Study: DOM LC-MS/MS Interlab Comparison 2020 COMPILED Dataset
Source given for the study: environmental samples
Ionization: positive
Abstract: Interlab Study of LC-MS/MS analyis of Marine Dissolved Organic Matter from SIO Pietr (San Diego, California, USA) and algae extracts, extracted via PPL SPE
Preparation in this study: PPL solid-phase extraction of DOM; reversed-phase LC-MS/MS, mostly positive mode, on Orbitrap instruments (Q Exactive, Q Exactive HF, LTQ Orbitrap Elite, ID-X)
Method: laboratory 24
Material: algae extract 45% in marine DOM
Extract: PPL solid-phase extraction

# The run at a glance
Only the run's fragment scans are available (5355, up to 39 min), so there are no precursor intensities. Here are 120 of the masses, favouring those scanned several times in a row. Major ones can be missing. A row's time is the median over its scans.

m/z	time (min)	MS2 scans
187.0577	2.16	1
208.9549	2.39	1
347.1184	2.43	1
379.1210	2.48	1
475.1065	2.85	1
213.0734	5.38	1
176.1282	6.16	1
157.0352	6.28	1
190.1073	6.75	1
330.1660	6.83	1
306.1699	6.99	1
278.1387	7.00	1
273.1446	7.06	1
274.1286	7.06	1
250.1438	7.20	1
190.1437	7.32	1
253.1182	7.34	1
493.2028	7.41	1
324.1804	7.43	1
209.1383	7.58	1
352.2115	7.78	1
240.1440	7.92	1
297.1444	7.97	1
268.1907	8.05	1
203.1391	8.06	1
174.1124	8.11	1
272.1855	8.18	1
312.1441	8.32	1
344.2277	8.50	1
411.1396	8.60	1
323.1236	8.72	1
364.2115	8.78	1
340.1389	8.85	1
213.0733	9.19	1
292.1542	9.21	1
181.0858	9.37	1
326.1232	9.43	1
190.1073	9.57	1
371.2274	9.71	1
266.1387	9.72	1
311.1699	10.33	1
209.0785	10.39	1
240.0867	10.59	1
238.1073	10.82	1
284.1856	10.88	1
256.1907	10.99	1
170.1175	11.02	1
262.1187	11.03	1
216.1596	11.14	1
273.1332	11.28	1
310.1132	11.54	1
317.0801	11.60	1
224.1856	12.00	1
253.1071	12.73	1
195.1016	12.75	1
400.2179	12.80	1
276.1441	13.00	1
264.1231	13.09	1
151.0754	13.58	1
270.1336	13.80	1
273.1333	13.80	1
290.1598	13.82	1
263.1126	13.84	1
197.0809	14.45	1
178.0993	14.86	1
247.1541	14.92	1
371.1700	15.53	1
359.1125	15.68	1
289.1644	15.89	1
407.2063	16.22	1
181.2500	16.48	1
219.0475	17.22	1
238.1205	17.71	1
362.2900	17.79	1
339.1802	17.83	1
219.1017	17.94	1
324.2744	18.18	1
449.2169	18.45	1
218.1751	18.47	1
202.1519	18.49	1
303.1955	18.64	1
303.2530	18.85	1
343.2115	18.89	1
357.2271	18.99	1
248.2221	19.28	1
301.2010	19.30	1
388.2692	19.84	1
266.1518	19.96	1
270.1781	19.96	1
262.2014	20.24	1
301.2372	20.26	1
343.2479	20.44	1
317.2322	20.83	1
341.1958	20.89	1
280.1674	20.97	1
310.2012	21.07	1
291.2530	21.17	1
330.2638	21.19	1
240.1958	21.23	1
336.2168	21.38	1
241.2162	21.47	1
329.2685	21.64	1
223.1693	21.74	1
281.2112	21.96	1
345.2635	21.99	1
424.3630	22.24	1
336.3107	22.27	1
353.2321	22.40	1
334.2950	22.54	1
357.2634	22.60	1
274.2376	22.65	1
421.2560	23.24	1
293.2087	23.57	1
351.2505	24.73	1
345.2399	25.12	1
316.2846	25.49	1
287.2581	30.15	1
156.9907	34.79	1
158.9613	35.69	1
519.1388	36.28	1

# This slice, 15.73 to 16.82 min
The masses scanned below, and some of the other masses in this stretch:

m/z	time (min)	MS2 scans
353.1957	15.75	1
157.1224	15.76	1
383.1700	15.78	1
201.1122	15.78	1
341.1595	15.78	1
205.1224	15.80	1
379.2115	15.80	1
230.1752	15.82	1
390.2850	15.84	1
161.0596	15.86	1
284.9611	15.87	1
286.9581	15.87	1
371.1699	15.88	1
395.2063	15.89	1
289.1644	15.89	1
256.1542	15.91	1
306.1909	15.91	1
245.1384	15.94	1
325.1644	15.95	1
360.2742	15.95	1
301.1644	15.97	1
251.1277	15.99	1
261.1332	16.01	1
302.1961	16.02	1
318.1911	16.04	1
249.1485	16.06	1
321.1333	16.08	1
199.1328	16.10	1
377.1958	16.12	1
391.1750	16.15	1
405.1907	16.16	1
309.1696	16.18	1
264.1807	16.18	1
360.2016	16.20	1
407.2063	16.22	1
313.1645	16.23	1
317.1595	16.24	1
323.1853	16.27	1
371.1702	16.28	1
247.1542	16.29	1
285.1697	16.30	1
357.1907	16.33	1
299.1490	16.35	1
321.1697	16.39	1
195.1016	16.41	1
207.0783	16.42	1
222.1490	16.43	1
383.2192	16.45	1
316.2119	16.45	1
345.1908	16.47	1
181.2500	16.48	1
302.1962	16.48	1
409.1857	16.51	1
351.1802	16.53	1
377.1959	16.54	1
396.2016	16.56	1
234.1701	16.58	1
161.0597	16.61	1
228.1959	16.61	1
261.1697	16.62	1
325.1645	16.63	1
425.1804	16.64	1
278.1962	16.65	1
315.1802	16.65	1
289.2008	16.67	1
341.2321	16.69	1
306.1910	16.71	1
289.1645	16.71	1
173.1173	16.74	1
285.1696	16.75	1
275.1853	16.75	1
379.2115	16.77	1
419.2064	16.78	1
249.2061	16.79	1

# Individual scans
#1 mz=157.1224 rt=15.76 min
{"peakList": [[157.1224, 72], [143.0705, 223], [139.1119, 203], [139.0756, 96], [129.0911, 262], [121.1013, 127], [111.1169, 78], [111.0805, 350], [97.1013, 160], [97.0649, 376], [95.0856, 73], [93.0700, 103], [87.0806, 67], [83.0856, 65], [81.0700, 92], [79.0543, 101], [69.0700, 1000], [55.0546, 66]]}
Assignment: Likely formula C9H16O2 ([M+H]+, ion C9H17O2+).
Annotated peaks: 157.1224: precursor; 139.1119: C9H15O+ loss of H2O; 129.0911: C7H13O2+ loss of C2H4; 121.1013: C9H13+ loss of 2 H2O; 111.1169: C8H15+ loss of CH2O2; 111.0805: C7H11O+ loss of C2H6O; 97.1013: C7H13+ loss of C2H4O2; 97.0649: C6H9O+ loss of C3H8O; 95.0856: C7H11+ loss of C2H6O2; 93.0700: C7H9+; 87.0806: C5H11O+ loss of C4H6O; 83.0856: C6H11+ loss of C3H6O2; 81.0700: C6H9+ loss of C3H8O2; 79.0543: C6H7+; 69.0700: C5H9+ loss of C4H8O2; 55.0546: C4H7+

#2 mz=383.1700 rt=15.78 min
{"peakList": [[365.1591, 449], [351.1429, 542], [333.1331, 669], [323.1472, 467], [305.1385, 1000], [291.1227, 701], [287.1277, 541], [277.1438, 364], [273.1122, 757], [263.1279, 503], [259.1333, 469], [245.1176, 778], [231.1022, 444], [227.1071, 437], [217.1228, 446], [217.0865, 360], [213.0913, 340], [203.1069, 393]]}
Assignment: Likely formula C19H26O8 ([M+H]+, ion C19H27O8+).
Annotated peaks: 365.1591: C19H25O7+ loss of H2O; 333.1331: C18H21O6+; 305.1385: C17H21O5+ loss of C2H6O3; 291.1227: C16H19O5+ loss of C3H8O3; 287.1277: C17H19O4+; 277.1438: C16H21O4+; 273.1122: C16H17O4+; 263.1279: C15H19O4+; 259.1333: C16H19O3+; 245.1176: C15H17O3+; 231.1022: C14H15O3+; 217.1228: C14H17O2+; 217.0865: C13H13O3+; 203.1069: C13H15O2+

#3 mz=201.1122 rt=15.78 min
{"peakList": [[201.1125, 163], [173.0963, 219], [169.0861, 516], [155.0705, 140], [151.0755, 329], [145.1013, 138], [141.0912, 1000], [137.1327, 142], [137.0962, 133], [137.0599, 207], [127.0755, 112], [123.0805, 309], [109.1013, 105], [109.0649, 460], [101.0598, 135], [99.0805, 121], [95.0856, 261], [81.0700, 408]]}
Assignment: The ion is C10H17O4+.
Annotated peaks: 201.1125: precursor; 169.0861: C9H13O3+ loss of CH4O; 155.0705: C8H11O3+ loss of C2H6O; 151.0755: C9H11O2+; 141.0912: C8H13O2+ loss of C2H4O2; 137.0962: C9H13O+ loss of CH2O2 + H2O; 137.0599: C8H9O2+; 127.0755: C7H11O2+ loss of C3H6O2; 123.0805: C8H11O+ loss of C2H6O3; 109.1013: C8H13+ loss of C2H4O4; 109.0649: C7H9O+ loss of C3H8O3; 101.0598: C5H9O2+; 99.0805: C6H11O+; 95.0856: C7H11+; 81.0700: C6H9+

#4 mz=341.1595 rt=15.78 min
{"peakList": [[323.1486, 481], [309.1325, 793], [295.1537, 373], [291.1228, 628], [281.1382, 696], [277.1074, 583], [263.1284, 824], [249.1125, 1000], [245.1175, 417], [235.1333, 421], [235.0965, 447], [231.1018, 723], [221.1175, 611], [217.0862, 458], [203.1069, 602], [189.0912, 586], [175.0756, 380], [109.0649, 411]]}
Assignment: Likely formula C17H24O7 ([M+H]+, ion C17H25O7+).
Annotated peaks: 323.1486: C17H23O6+ loss of H2O; 295.1537: C16H23O5+ loss of CH2O2; 291.1228: C16H19O5+; 281.1382: C15H21O5+ loss of C2H4O2; 277.1074: C15H17O5+; 263.1284: C15H19O4+ loss of C2H6O3; 249.1125: C14H17O4+ loss of C3H8O3; 245.1175: C15H17O3+; 235.1333: C14H19O3+; 235.0965: C13H15O4+; 231.1018: C14H15O3+; 221.1175: C13H17O3+; 203.1069: C13H15O2+; 189.0912: C12H13O2+; 175.0756: C11H11O2+; 109.0649: C7H9O+

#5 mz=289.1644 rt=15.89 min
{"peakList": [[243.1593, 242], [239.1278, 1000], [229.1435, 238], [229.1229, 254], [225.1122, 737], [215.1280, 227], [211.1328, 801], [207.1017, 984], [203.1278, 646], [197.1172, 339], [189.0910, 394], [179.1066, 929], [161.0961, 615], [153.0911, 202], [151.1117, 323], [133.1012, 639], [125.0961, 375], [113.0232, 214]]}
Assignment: Likely formula C14H24O6 ([M+H]+, ion C14H25O6+).
Annotated peaks: 243.1593: C13H23O4+ loss of CH2O2; 239.1278: C13H19O4+; 229.1435: C12H21O4+ loss of C2H4O2; 225.1122: C12H17O4+; 215.1280: C11H19O4+ loss of C3H6O2; 211.1328: C12H19O3+ loss of C2H6O3; 207.1017: C12H15O3+; 203.1278: C10H19O4+ loss of C4H6O2; 197.1172: C11H17O3+ loss of C3H8O3; 189.0910: C12H13O2+; 179.1066: C11H15O2+; 161.0961: C11H13O+; 153.0911: C9H13O2+; 151.1117: C10H15O+; 133.1012: C10H13+; 125.0961: C8H13O+; 113.0232: C5H5O3+

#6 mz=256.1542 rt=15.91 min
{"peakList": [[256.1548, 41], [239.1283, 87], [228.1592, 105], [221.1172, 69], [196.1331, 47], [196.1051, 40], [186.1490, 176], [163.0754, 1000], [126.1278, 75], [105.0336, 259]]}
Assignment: The ion is C13H22NO4+.
Annotated peaks: 256.1548: precursor; 239.1283: C13H19O4+ loss of NH3; 228.1592: C12H22NO3+ loss of CO; 221.1172: C13H17O3+ loss of H2O + NH3; 196.1331: C11H18NO2+ loss of C2H4O2; 186.1490: C10H20NO2+ loss of C3H2O2; 163.0754: C10H11O2+; 105.0336: C7H5O+

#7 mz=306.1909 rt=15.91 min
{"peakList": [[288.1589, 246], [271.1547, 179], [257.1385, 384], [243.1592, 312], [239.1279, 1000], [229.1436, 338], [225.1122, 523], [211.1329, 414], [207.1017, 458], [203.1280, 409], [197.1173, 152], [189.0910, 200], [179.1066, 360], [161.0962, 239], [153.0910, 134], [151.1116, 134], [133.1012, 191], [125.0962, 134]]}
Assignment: Comes out with scan 5, and together they fit one molecule, C14H24O6, as [M+H]+ there and [M+NH4]+ here. The ion is then C14H28NO6+.
Annotated peaks: 271.1547: C14H23O5+ loss of H2O + NH3; 257.1385: C13H21O5+; 243.1592: C13H23O4+ loss of CH5NO2; 239.1279: C13H19O4+; 229.1436: C12H21O4+ loss of C2H7NO2; 225.1122: C12H17O4+; 211.1329: C12H19O3+; 207.1017: C12H15O3+; 203.1280: C10H19O4+; 197.1173: C11H17O3+; 189.0910: C12H13O2+; 179.1066: C11H15O2+; 161.0962: C11H13O+; 153.0910: C9H13O2+; 151.1116: C10H15O+; 133.1012: C10H13+; 125.0962: C8H13O+

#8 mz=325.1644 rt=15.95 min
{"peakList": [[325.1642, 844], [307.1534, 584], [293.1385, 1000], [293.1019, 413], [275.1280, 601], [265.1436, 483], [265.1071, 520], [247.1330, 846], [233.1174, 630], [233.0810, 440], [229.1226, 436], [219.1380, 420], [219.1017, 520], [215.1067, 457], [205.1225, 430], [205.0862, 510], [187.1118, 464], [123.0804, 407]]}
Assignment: Likely formula C17H24O6 ([M+H]+, ion C17H25O6+).
Annotated peaks: 325.1642: precursor; 307.1534: C17H23O5+ loss of H2O; 293.1385: C16H21O5+ loss of CH4O; 275.1280: C16H19O4+; 265.1436: C15H21O4+ loss of C2H4O2; 265.1071: C14H17O5+ loss of C3H8O; 247.1330: C15H19O3+ loss of C2H6O3; 233.1174: C14H17O3+ loss of C3H8O3; 229.1226: C15H17O2+; 219.1380: C14H19O2+; 219.1017: C13H15O3+; 215.1067: C14H15O2+; 205.1225: C13H17O2+; 205.0862: C12H13O3+; 187.1118: C13H15O+; 123.0804: C8H11O+

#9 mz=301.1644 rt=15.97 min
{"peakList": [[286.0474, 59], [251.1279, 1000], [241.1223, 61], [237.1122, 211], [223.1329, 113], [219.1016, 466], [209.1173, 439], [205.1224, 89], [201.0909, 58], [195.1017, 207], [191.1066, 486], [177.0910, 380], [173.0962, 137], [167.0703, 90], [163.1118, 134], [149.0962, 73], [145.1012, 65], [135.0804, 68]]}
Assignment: Likely formula C15H24O6 ([M+H]+, ion C15H25O6+).
Annotated peaks: 251.1279: C14H19O4+; 237.1122: C13H17O4+; 223.1329: C13H19O3+ loss of C2H6O3; 219.1016: C13H15O3+; 209.1173: C12H17O3+ loss of C3H8O3; 205.1224: C13H17O2+; 201.0909: C13H13O2+; 195.1017: C11H15O3+; 191.1066: C12H15O2+; 173.0962: C12H13O+; 167.0703: C9H11O3+; 163.1118: C11H15O+; 149.0962: C10H13O+; 145.1012: C11H13+; 135.0804: C9H11O+

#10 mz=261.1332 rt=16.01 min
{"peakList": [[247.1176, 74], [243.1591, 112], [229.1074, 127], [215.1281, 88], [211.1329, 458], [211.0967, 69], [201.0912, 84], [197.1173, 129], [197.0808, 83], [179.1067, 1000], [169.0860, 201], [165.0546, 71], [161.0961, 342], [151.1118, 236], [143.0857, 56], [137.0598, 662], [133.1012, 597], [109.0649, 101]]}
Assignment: Likely formula C12H20O6 ([M+H]+, ion C12H21O6+).
Annotated peaks: 247.1176: C11H19O6+ loss of CH2; 229.1074: C11H17O5+ loss of CH4O; 215.1281: C11H19O4+ loss of CH2O2; 211.0967: C11H15O4+; 197.1173: C11H17O3+ loss of CH2O2 + H2O; 197.0808: C10H13O4+; 179.1067: C11H15O2+; 169.0860: C9H13O3+ loss of C3H8O3; 165.0546: C9H9O3+; 161.0961: C11H13O+; 151.1118: C10H15O+; 143.0857: C11H11+; 137.0598: C8H9O2+; 133.1012: C10H13+; 109.0649: C7H9O+

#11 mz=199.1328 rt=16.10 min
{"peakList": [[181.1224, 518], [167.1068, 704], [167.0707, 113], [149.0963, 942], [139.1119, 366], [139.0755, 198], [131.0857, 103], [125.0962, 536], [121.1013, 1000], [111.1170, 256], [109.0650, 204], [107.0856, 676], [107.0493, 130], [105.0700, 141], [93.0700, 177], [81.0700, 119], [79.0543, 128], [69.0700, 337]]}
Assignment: Level 3: related to the [M+H]+ ion of Methyl jasmonate, CCC=CCC1C(=O)CCC1CC(=O)OC, with -C2H2 (-26.0157 Da). Ion C11H19O3+, neutral C11H18O3. Reads as C2H2 fewer. The scaffold is a hypothesis.
Annotated peaks: 181.1224: C11H17O2+ loss of H2O; 167.1068: C10H15O2+ loss of CH4O; 149.0963: C10H13O+; 139.1119: C9H15O+ loss of C2H4O2; 139.0755: C8H11O2+ loss of C3H8O; 131.0857: C10H11+; 125.0962: C8H13O+ loss of C3H6O2; 121.1013: C9H13+ loss of C2H6O3; 109.0650: C7H9O+ loss of C4H10O2; 107.0856: C8H11+ loss of C3H8O3; 105.0700: C8H9+; 93.0700: C7H9+; 81.0700: C6H9+; 79.0543: C6H7+; 69.0700: C5H9+

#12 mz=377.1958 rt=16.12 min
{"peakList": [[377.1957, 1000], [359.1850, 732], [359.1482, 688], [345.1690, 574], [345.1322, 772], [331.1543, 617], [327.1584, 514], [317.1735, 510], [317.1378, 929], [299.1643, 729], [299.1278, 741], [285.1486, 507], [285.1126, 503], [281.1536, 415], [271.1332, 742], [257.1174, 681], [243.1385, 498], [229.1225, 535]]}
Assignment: The ion is C21H29O6+.
Annotated peaks: 377.1957: precursor; 359.1850: C21H27O5+ loss of H2O; 345.1690: C20H25O5+ loss of CH4O; 331.1543: C19H23O5+ loss of C2H6O; 327.1584: C20H23O4+; 317.1378: C18H21O5+ loss of C3H8O; 299.1643: C19H23O3+ loss of C2H6O3; 299.1278: C18H19O4+; 285.1486: C18H21O3+ loss of C3H8O3; 281.1536: C19H21O2+; 271.1332: C17H19O3+; 257.1174: C16H17O3+; 243.1385: C16H19O2+; 229.1225: C15H17O2+

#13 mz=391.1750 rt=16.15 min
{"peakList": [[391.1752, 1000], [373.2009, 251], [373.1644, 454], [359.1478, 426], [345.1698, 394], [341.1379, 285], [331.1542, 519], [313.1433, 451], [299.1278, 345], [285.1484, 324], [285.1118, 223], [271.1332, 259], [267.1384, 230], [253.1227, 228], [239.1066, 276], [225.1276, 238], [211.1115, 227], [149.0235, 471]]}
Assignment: Likely formula C21H26O7 ([M+H]+, ion C21H27O7+).
Possible structures for C21H26O7 [M+H]+ (probability): COC1=CC(O)C2CC3OC(=O)CC4C(C)=C(OC)C(=O)C(C2(C)C1=O)C34C 0.08; Salvinorin B, COC(=O)C1CC(O)C(=O)C2C1(C)CCC1C(=O)OC(c3ccoc3)CC12C 0.06; none of these 0.86
Annotated peaks: 391.1752: precursor; 373.1644: C21H25O6+ loss of H2O; 345.1698: C20H25O5+ loss of CH2O2; 341.1379: C20H21O5+; 331.1542: C19H23O5+ loss of C2H4O2; 313.1433: C19H21O4+ loss of C2H6O3; 299.1278: C18H19O4+ loss of C3H8O3; 285.1484: C18H21O3+; 285.1118: C17H17O4+; 271.1332: C17H19O3+; 267.1384: C18H19O2+; 253.1227: C17H17O2+; 239.1066: C16H15O2+; 225.1276: C16H17O+; 211.1115: C15H15O+; 149.0235: C8H5O3+

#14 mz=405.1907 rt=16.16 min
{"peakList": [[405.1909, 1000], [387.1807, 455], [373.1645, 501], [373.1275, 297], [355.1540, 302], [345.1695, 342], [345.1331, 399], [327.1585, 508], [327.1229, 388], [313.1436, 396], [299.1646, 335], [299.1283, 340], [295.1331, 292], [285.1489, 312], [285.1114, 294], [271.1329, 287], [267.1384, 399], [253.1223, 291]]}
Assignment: Likely formula C22H28O7 ([M+H]+, ion C22H29O7+).
Annotated peaks: 405.1909: precursor; 387.1807: C22H27O6+ loss of H2O; 373.1645: C21H25O6+ loss of CH4O; 355.1540: C21H23O5+; 345.1695: C20H25O5+ loss of C2H4O2; 345.1331: C19H21O6+ loss of C3H8O; 327.1585: C20H23O4+ loss of C2H6O3; 327.1229: C19H19O5+; 313.1436: C19H21O4+ loss of C3H8O3; 299.1646: C19H23O3+; 299.1283: C18H19O4+; 295.1331: C19H19O3+; 285.1489: C18H21O3+; 271.1329: C17H19O3+; 267.1384: C18H19O2+; 253.1223: C17H17O2+

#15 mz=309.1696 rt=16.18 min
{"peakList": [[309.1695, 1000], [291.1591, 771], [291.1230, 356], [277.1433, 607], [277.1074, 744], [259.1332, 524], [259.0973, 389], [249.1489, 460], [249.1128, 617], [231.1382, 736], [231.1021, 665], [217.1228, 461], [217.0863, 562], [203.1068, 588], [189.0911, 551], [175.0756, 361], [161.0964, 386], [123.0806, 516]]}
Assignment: The ion is C17H25O5+.
Annotated peaks: 309.1695: precursor; 291.1591: C17H23O4+ loss of H2O; 277.1433: C16H21O4+ loss of CH4O; 259.1332: C16H19O3+; 249.1489: C15H21O3+ loss of C2H4O2; 249.1128: C14H17O4+ loss of C3H8O; 231.1382: C15H19O2+ loss of C2H6O3; 231.1021: C14H15O3+; 217.1228: C14H17O2+ loss of C3H8O3; 203.1068: C13H15O2+; 189.0911: C12H13O2+; 175.0756: C11H11O2+; 161.0964: C11H13O+; 123.0806: C8H11O+

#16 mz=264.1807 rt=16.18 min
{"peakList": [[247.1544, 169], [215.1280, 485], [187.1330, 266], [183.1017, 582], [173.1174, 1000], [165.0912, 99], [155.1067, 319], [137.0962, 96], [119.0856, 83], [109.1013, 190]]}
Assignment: Likely formula C12H22O5 ([M+NH4]+, ion C12H26NO5+).
Possible structures for C12H22O5 [M+NH4]+ (probability): dimethyl 2-hydroxydecanedioate, COC(=O)CCCCCCCC(O)C(=O)OC 0.45; dimethyl 2-methoxynonanedioate, COC(=O)CCCCCCC(OC)C(=O)OC 0.04; none of these 0.51
Annotated peaks: 247.1544: C12H23O5+ loss of NH3; 215.1280: C11H19O4+; 187.1330: C10H19O3+ loss of C2H7NO2; 183.1017: C10H15O3+; 173.1174: C9H17O3+ loss of C3H9NO2; 165.0912: C10H13O2+; 155.1067: C9H15O2+; 137.0962: C9H13O+; 119.0856: C9H11+; 109.1013: C8H13+

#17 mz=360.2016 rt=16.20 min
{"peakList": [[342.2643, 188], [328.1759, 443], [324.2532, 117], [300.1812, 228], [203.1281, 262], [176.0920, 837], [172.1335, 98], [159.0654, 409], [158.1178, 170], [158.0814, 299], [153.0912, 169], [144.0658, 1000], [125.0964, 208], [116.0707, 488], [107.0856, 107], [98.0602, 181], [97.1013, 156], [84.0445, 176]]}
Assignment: The ion is C17H30NO7+. Likely class: Carboxylic acids and derivatives.
Annotated peaks: 328.1759: C16H26NO6+ loss of CH4O; 300.1812: C15H26NO5+ loss of C2H4O2; 203.1281: C10H19O4+; 176.0920: C7H14NO4+; 172.1335: C9H18NO2+; 159.0654: C7H11O4+; 158.1178: C8H16NO2+; 158.0814: C7H12NO3+; 153.0912: C9H13O2+; 144.0658: C6H10NO3+; 125.0964: C8H13O+; 116.0707: C5H10NO2+; 107.0856: C8H11+; 98.0602: C5H8NO+; 97.1013: C7H13+; 84.0445: C4H6NO+

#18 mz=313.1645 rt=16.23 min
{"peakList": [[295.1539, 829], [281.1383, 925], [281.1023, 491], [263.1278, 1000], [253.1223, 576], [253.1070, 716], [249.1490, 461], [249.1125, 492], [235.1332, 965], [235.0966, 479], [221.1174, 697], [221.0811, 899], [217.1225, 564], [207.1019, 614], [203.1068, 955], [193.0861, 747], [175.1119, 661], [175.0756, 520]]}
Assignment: Likely formula C16H24O6 ([M+H]+, ion C16H25O6+).
Annotated peaks: 295.1539: C16H23O5+ loss of H2O; 281.1383: C15H21O5+ loss of CH4O; 263.1278: C15H19O4+; 253.1070: C13H17O5+ loss of C3H8O; 249.1490: C15H21O3+ loss of CH2O2 + H2O; 249.1125: C14H17O4+; 235.1332: C14H19O3+ loss of C2H6O3; 235.0966: C13H15O4+; 221.1174: C13H17O3+ loss of C3H8O3; 217.1225: C14H17O2+; 207.1019: C12H15O3+; 203.1068: C13H15O2+; 193.0861: C11H13O3+; 175.1119: C12H15O+

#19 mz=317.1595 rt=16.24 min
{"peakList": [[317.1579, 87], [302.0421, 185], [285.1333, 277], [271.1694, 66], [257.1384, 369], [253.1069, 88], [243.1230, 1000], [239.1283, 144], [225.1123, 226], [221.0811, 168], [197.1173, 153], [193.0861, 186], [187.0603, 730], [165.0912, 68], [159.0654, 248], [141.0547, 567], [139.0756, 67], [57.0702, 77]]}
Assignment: Likely formula C15H24O7 ([M+H]+, ion C15H25O7+).
Annotated peaks: 317.1579: precursor; 285.1333: C14H21O6+ loss of CH4O; 257.1384: C13H21O5+ loss of C2H4O2; 253.1069: C13H17O5+; 243.1230: C12H19O5+ loss of C3H6O2; 239.1283: C13H19O4+ loss of C2H6O3; 225.1123: C12H17O4+ loss of C3H8O3; 221.0811: C12H13O4+; 197.1173: C11H17O3+; 187.0603: C8H11O5+; 165.0912: C10H13O2+; 159.0654: C7H11O4+; 141.0547: C7H9O3+; 139.0756: C8H11O2+; 57.0702: C4H9+

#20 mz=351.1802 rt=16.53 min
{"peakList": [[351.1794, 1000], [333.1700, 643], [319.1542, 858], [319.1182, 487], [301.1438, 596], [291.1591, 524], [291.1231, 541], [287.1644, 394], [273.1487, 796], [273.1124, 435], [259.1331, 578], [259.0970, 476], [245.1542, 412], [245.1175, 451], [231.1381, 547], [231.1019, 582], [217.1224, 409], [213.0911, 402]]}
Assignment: Likely formula C19H26O6 ([M+H]+, ion C19H27O6+).
Annotated peaks: 351.1794: precursor; 333.1700: C19H25O5+ loss of H2O; 319.1542: C18H23O5+ loss of CH4O; 301.1438: C18H21O4+; 291.1591: C17H23O4+ loss of C2H4O2; 291.1231: C16H19O5+ loss of C3H8O; 287.1644: C18H23O3+ loss of CH2O2 + H2O; 273.1487: C17H21O3+ loss of C2H6O3; 273.1124: C16H17O4+; 259.1331: C16H19O3+ loss of C3H8O3; 245.1542: C16H21O2+; 245.1175: C15H17O3+; 231.1381: C15H19O2+; 231.1019: C14H15O3+; 217.1224: C14H17O2+

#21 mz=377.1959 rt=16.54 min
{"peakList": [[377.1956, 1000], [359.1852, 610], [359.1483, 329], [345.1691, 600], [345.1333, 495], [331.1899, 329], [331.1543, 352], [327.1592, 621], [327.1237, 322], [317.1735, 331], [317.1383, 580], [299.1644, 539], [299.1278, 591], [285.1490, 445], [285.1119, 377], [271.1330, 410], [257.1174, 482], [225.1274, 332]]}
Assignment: Likely formula C21H28O6 ([M+H]+, ion C21H29O6+).
Possible structures for C21H28O6 [M+H]+ (probability): COC1=CC(C)C2CC3OC(=O)CC4C(C)C(=O)C(O)C(C2(C)C1=O)C34C 0.07; picrasin B, COC1=C(C)C2CC(=O)OC3CC4C(C)CC(O)C(=O)C4(C)C(C1=O)C32C 0.04; none of these 0.89
Annotated peaks: 377.1956: precursor; 359.1852: C21H27O5+ loss of H2O; 345.1691: C20H25O5+ loss of CH4O; 331.1899: C20H27O4+ loss of CH2O2; 331.1543: C19H23O5+ loss of C2H6O; 327.1592: C20H23O4+; 317.1383: C18H21O5+ loss of C3H8O; 299.1644: C19H23O3+ loss of C2H6O3; 299.1278: C18H19O4+; 285.1490: C18H21O3+ loss of C3H8O3; 271.1330: C17H19O3+; 257.1174: C16H17O3+; 225.1274: C16H17O+

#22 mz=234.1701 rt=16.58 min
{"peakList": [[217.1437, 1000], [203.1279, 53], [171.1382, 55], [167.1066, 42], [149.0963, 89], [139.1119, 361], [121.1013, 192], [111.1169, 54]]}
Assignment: The ion is C11H24NO4+.
Annotated peaks: 217.1437: C11H21O4+ loss of NH3; 203.1279: C10H19O4+ loss of CH5N; 171.1382: C10H19O2+ loss of CH5NO2; 167.1066: C10H15O2+; 149.0963: C10H13O+; 139.1119: C9H15O+; 121.1013: C9H13+; 111.1169: C8H15+

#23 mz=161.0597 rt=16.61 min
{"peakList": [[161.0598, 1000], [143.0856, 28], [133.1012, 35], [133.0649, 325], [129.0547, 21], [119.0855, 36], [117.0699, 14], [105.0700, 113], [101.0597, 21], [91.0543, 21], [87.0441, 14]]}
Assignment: The ion is C10H9O2+.
Annotated peaks: 161.0598: precursor; 133.0649: C9H9O+ loss of CO; 117.0699: C9H9+ loss of CO2; 105.0700: C8H9+ loss of C2O2; 91.0543: C7H7+ loss of C3H2O2

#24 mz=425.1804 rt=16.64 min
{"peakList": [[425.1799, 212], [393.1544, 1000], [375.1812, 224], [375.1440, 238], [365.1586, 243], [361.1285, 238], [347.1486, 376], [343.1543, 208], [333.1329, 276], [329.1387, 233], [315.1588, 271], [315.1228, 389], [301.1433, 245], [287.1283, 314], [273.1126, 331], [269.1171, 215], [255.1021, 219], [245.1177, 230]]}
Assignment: Likely formula C21H28O9 ([M+H]+, ion C21H29O9+).
Annotated peaks: 425.1799: precursor; 393.1544: C20H25O8+ loss of CH4O; 375.1440: C20H23O7+; 361.1285: C19H21O7+; 347.1486: C19H23O6+ loss of C2H6O3; 343.1543: C20H23O5+; 333.1329: C18H21O6+ loss of C3H8O3; 329.1387: C19H21O5+; 315.1588: C19H23O4+; 315.1228: C18H19O5+; 301.1433: C18H21O4+; 287.1283: C17H19O4+; 273.1126: C16H17O4+; 245.1177: C15H17O3+

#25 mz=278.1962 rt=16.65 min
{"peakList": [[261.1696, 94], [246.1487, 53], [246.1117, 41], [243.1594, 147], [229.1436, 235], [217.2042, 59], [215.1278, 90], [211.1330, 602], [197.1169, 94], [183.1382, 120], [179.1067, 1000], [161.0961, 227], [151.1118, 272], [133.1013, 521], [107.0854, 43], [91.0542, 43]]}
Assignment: Likely formula C13H24O5 ([M+NH4]+, ion C13H28NO5+).
Annotated peaks: 261.1696: C13H25O5+ loss of NH3; 243.1594: C13H23O4+ loss of H2O + NH3; 229.1436: C12H21O4+; 215.1278: C11H19O4+; 211.1330: C12H19O3+; 197.1169: C11H17O3+; 183.1382: C11H19O2+; 179.1067: C11H15O2+; 161.0961: C11H13O+; 151.1118: C10H15O+; 133.1013: C10H13+; 107.0854: C8H11+; 91.0542: C7H7+

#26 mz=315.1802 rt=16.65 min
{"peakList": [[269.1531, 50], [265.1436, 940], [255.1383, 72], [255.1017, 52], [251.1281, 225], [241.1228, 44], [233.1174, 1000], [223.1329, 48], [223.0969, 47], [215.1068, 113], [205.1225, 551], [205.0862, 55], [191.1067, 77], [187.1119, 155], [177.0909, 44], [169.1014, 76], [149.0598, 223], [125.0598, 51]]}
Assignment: Likely formula C16H26O6 ([M+H]+, ion C16H27O6+).
Annotated peaks: 265.1436: C15H21O4+; 251.1281: C14H19O4+; 233.1174: C14H17O3+; 223.1329: C13H19O3+ loss of C3H8O3; 215.1068: C14H15O2+; 205.1225: C13H17O2+; 187.1119: C13H15O+; 169.1014: C13H13+; 149.0598: C9H9O2+; 125.0598: C7H9O2+

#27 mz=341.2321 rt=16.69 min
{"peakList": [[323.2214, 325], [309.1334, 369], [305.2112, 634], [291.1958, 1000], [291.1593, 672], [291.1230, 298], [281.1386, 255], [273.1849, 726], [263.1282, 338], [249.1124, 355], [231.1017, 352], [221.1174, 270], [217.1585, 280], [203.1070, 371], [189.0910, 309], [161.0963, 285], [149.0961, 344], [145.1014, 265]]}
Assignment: The ion is C19H33O5+.
Annotated peaks: 323.2214: C19H31O4+ loss of H2O; 305.2112: C19H29O3+ loss of 2 H2O; 291.1958: C18H27O3+; 273.1849: C18H25O2+; 161.0963: C11H13O+; 149.0961: C10H13O+; 145.1014: C11H13+

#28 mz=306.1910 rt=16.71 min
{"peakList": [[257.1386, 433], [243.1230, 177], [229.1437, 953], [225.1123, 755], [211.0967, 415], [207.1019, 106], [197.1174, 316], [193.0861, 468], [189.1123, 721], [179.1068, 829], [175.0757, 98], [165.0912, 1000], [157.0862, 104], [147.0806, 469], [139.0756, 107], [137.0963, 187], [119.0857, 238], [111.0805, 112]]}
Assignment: Likely formula C14H24O6 ([M+NH4]+, ion C14H28NO6+).
Possible structures for C14H24O6 [M+NH4]+ (probability): trimethyl octane-1,1,8-tricarboxylate, COC(=O)CCCCCCCC(C(=O)OC)C(=O)OC 0.05; COC(=O)CCCCCCC(=O)CC(OC)C(=O)OC (in silico) 0.05; trimethyl octane-1,2,8-tricarboxylate, COC(=O)CCCCCCC(CC(=O)OC)C(=O)OC 0.03; none of these 0.87
Annotated peaks: 257.1386: C13H21O5+; 243.1230: C12H19O5+; 229.1437: C12H21O4+ loss of C2H7NO2; 225.1123: C12H17O4+; 211.0967: C11H15O4+; 207.1019: C12H15O3+; 197.1174: C11H17O3+; 193.0861: C11H13O3+; 189.1123: C9H17O4+; 179.1068: C11H15O2+; 175.0757: C11H11O2+; 165.0912: C10H13O2+; 157.0862: C8H13O3+; 147.0806: C10H11O+; 139.0756: C8H11O2+; 137.0963: C9H13O+; 119.0857: C9H11+; 111.0805: C7H11O+

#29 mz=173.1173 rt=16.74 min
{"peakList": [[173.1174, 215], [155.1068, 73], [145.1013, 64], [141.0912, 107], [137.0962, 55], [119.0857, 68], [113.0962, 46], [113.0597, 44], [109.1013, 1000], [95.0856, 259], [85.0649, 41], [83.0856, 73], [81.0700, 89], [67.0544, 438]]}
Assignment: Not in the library, but it fragments like FA 9:2 offset by +18.0106 = +H2O. That gives C9H17O3+. Likely change: water added: a hydrated form, or a less dehydrated ion of the same compound. The link is tentative.
Annotated peaks: 173.1174: precursor; 155.1068: C9H15O2+ loss of H2O; 137.0962: C9H13O+ loss of 2 H2O; 119.0857: C9H11+ loss of 3 H2O; 113.0962: C7H13O+ loss of C2H4O2; 113.0597: C6H9O2+ loss of C3H8O; 109.1013: C8H13+ loss of CH2O2 + H2O; 95.0856: C7H11+ loss of C2H6O3; 85.0649: C5H9O+ loss of C4H8O2; 83.0856: C6H11+ loss of C3H6O3; 81.0700: C6H9+ loss of C3H8O3; 67.0544: C5H7+

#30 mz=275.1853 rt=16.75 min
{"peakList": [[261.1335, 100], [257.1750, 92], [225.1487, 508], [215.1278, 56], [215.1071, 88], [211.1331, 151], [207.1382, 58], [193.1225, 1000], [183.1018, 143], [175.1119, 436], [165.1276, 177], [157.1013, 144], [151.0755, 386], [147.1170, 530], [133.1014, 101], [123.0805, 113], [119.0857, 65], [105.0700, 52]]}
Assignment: Likely formula C14H26O5 ([M+H]+, ion C14H27O5+).
Annotated peaks: 257.1750: C14H25O4+ loss of H2O; 225.1487: C13H21O3+; 215.1278: C11H19O4+ loss of C3H8O; 211.1331: C12H19O3+; 207.1382: C13H19O2+; 193.1225: C12H17O2+; 175.1119: C12H15O+; 165.1276: C11H17O+; 157.1013: C12H13+; 151.0755: C9H11O2+; 147.1170: C11H15+; 133.1014: C10H13+; 123.0805: C8H11O+; 119.0857: C9H11+; 105.0700: C8H9+

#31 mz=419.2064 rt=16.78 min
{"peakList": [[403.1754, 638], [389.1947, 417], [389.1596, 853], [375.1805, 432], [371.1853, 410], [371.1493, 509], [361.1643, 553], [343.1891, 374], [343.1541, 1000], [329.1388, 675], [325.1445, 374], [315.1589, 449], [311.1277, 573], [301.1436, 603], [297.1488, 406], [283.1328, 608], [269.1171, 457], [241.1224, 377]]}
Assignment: The ion is C23H31O7+.
Annotated peaks: 403.1754: C22H27O7+ loss of CH4; 389.1596: C21H25O7+ loss of C2H6; 375.1805: C21H27O6+ loss of C2H4O; 371.1853: C22H27O5+ loss of CH4O2; 371.1493: C21H23O6+; 361.1643: C20H25O6+ loss of C3H6O; 343.1541: C20H23O5+ loss of C3H8O2; 329.1388: C19H21O5+ loss of C4H10O2; 325.1445: C20H21O4+; 315.1589: C19H23O4+; 301.1436: C18H21O4+; 297.1488: C19H21O3+; 283.1328: C18H19O3+; 269.1171: C17H17O3+; 241.1224: C16H17O2+

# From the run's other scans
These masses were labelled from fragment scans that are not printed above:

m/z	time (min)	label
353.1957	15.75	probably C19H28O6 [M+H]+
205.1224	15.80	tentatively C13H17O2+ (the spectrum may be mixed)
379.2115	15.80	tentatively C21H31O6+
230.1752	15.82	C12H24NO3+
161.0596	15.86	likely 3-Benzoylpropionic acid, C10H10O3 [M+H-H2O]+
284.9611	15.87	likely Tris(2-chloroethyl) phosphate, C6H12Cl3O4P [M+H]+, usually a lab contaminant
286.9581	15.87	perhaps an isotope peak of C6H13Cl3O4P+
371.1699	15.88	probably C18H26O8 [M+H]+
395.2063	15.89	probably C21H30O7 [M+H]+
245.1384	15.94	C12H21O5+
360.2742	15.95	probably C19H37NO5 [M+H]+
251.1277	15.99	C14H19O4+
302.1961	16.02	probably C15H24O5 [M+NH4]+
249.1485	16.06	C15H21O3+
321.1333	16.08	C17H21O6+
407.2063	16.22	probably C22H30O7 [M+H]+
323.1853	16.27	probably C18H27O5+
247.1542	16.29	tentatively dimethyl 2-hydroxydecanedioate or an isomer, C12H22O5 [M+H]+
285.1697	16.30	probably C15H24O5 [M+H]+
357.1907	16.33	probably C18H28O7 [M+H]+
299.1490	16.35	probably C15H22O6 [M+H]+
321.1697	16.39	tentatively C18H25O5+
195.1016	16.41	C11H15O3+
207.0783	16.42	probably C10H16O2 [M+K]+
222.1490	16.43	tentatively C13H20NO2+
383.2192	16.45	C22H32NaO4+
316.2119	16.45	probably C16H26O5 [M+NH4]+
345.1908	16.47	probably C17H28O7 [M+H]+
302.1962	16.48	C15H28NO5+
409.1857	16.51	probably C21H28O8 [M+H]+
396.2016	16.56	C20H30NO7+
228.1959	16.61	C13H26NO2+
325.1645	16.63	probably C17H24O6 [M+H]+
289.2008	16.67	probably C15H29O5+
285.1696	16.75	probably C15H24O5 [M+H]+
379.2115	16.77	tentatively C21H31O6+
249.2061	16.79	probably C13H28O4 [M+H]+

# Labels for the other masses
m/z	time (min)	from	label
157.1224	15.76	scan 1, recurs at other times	probably C9H16O2 [M+H]+ (perhaps background, or a peak's tail)
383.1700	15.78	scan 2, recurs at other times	probably C19H26O8 [M+H]+ (perhaps background, or a peak's tail)
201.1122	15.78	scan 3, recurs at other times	C10H17O4+ (perhaps background, or a peak's tail)
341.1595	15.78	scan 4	probably C17H24O7 [M+H]+
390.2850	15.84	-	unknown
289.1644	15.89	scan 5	probably C14H24O6 [M+H]+
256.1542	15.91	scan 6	C13H22NO4+
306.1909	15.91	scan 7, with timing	probably [M+NH4]+ of the molecule that gives 289.1644 (C14H24O6)
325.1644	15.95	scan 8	probably C17H24O6 [M+H]+
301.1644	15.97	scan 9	probably C15H24O6 [M+H]+
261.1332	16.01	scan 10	probably C12H20O6 [M+H]+
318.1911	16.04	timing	probably [M+NH4]+ of the molecule that gives 301.1644 (C15H24O6)
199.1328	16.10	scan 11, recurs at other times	probably C11H18O3 [M+H]+ (perhaps background, or a peak's tail)
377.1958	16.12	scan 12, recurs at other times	C21H29O6+ (perhaps background, or a peak's tail)
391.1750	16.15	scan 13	probably C21H26O7 [M+H]+
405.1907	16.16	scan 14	probably C22H28O7 [M+H]+
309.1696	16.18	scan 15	C17H25O5+
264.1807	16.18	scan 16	probably C12H22O5 [M+NH4]+
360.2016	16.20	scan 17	C17H30NO7+
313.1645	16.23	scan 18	probably C16H24O6 [M+H]+
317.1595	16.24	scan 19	probably C15H24O7 [M+H]+
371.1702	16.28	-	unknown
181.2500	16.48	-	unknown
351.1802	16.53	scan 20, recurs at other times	probably C19H26O6 [M+H]+ (perhaps background, or a peak's tail)
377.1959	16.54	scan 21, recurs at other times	probably C21H28O6 [M+H]+ (perhaps background, or a peak's tail)
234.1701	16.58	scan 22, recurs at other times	C11H24NO4+ (perhaps background, or a peak's tail)
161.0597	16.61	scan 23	C10H9O2+
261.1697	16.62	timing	probably [M+H]+ of the molecule that gives 278.1962 (C13H24O5)
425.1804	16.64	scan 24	probably C21H28O9 [M+H]+
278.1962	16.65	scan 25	probably C13H24O5 [M+NH4]+
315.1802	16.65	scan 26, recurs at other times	probably C16H26O6 [M+H]+ (perhaps background, or a peak's tail)
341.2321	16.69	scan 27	C19H33O5+
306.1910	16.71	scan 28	probably C14H24O6 [M+NH4]+
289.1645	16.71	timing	probably [M+H]+ of the molecule that gives 306.1910 (C14H24O6)
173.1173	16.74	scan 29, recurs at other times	C9H17O3+ (perhaps background, or a peak's tail)
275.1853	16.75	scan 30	probably C14H26O5 [M+H]+
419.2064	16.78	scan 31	C23H31O7+

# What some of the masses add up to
- At 15.89 min, 2 masses probably come from one molecule, C14H24O6: 289.1644 [M+H]+ and 306.1909 [M+NH4]+.
- At 15.97 min, 2 masses probably come from one molecule, C15H24O6: 301.1644 [M+H]+ and 318.1911 [M+NH4]+.
- At 16.65 min, 2 masses probably come from one molecule, C13H24O5: 278.1962 [M+NH4]+ and 261.1697 [M+H]+.
- At 16.71 min, 2 masses probably come from one molecule, C14H24O6: 306.1910 [M+NH4]+ and 289.1645 [M+H]+.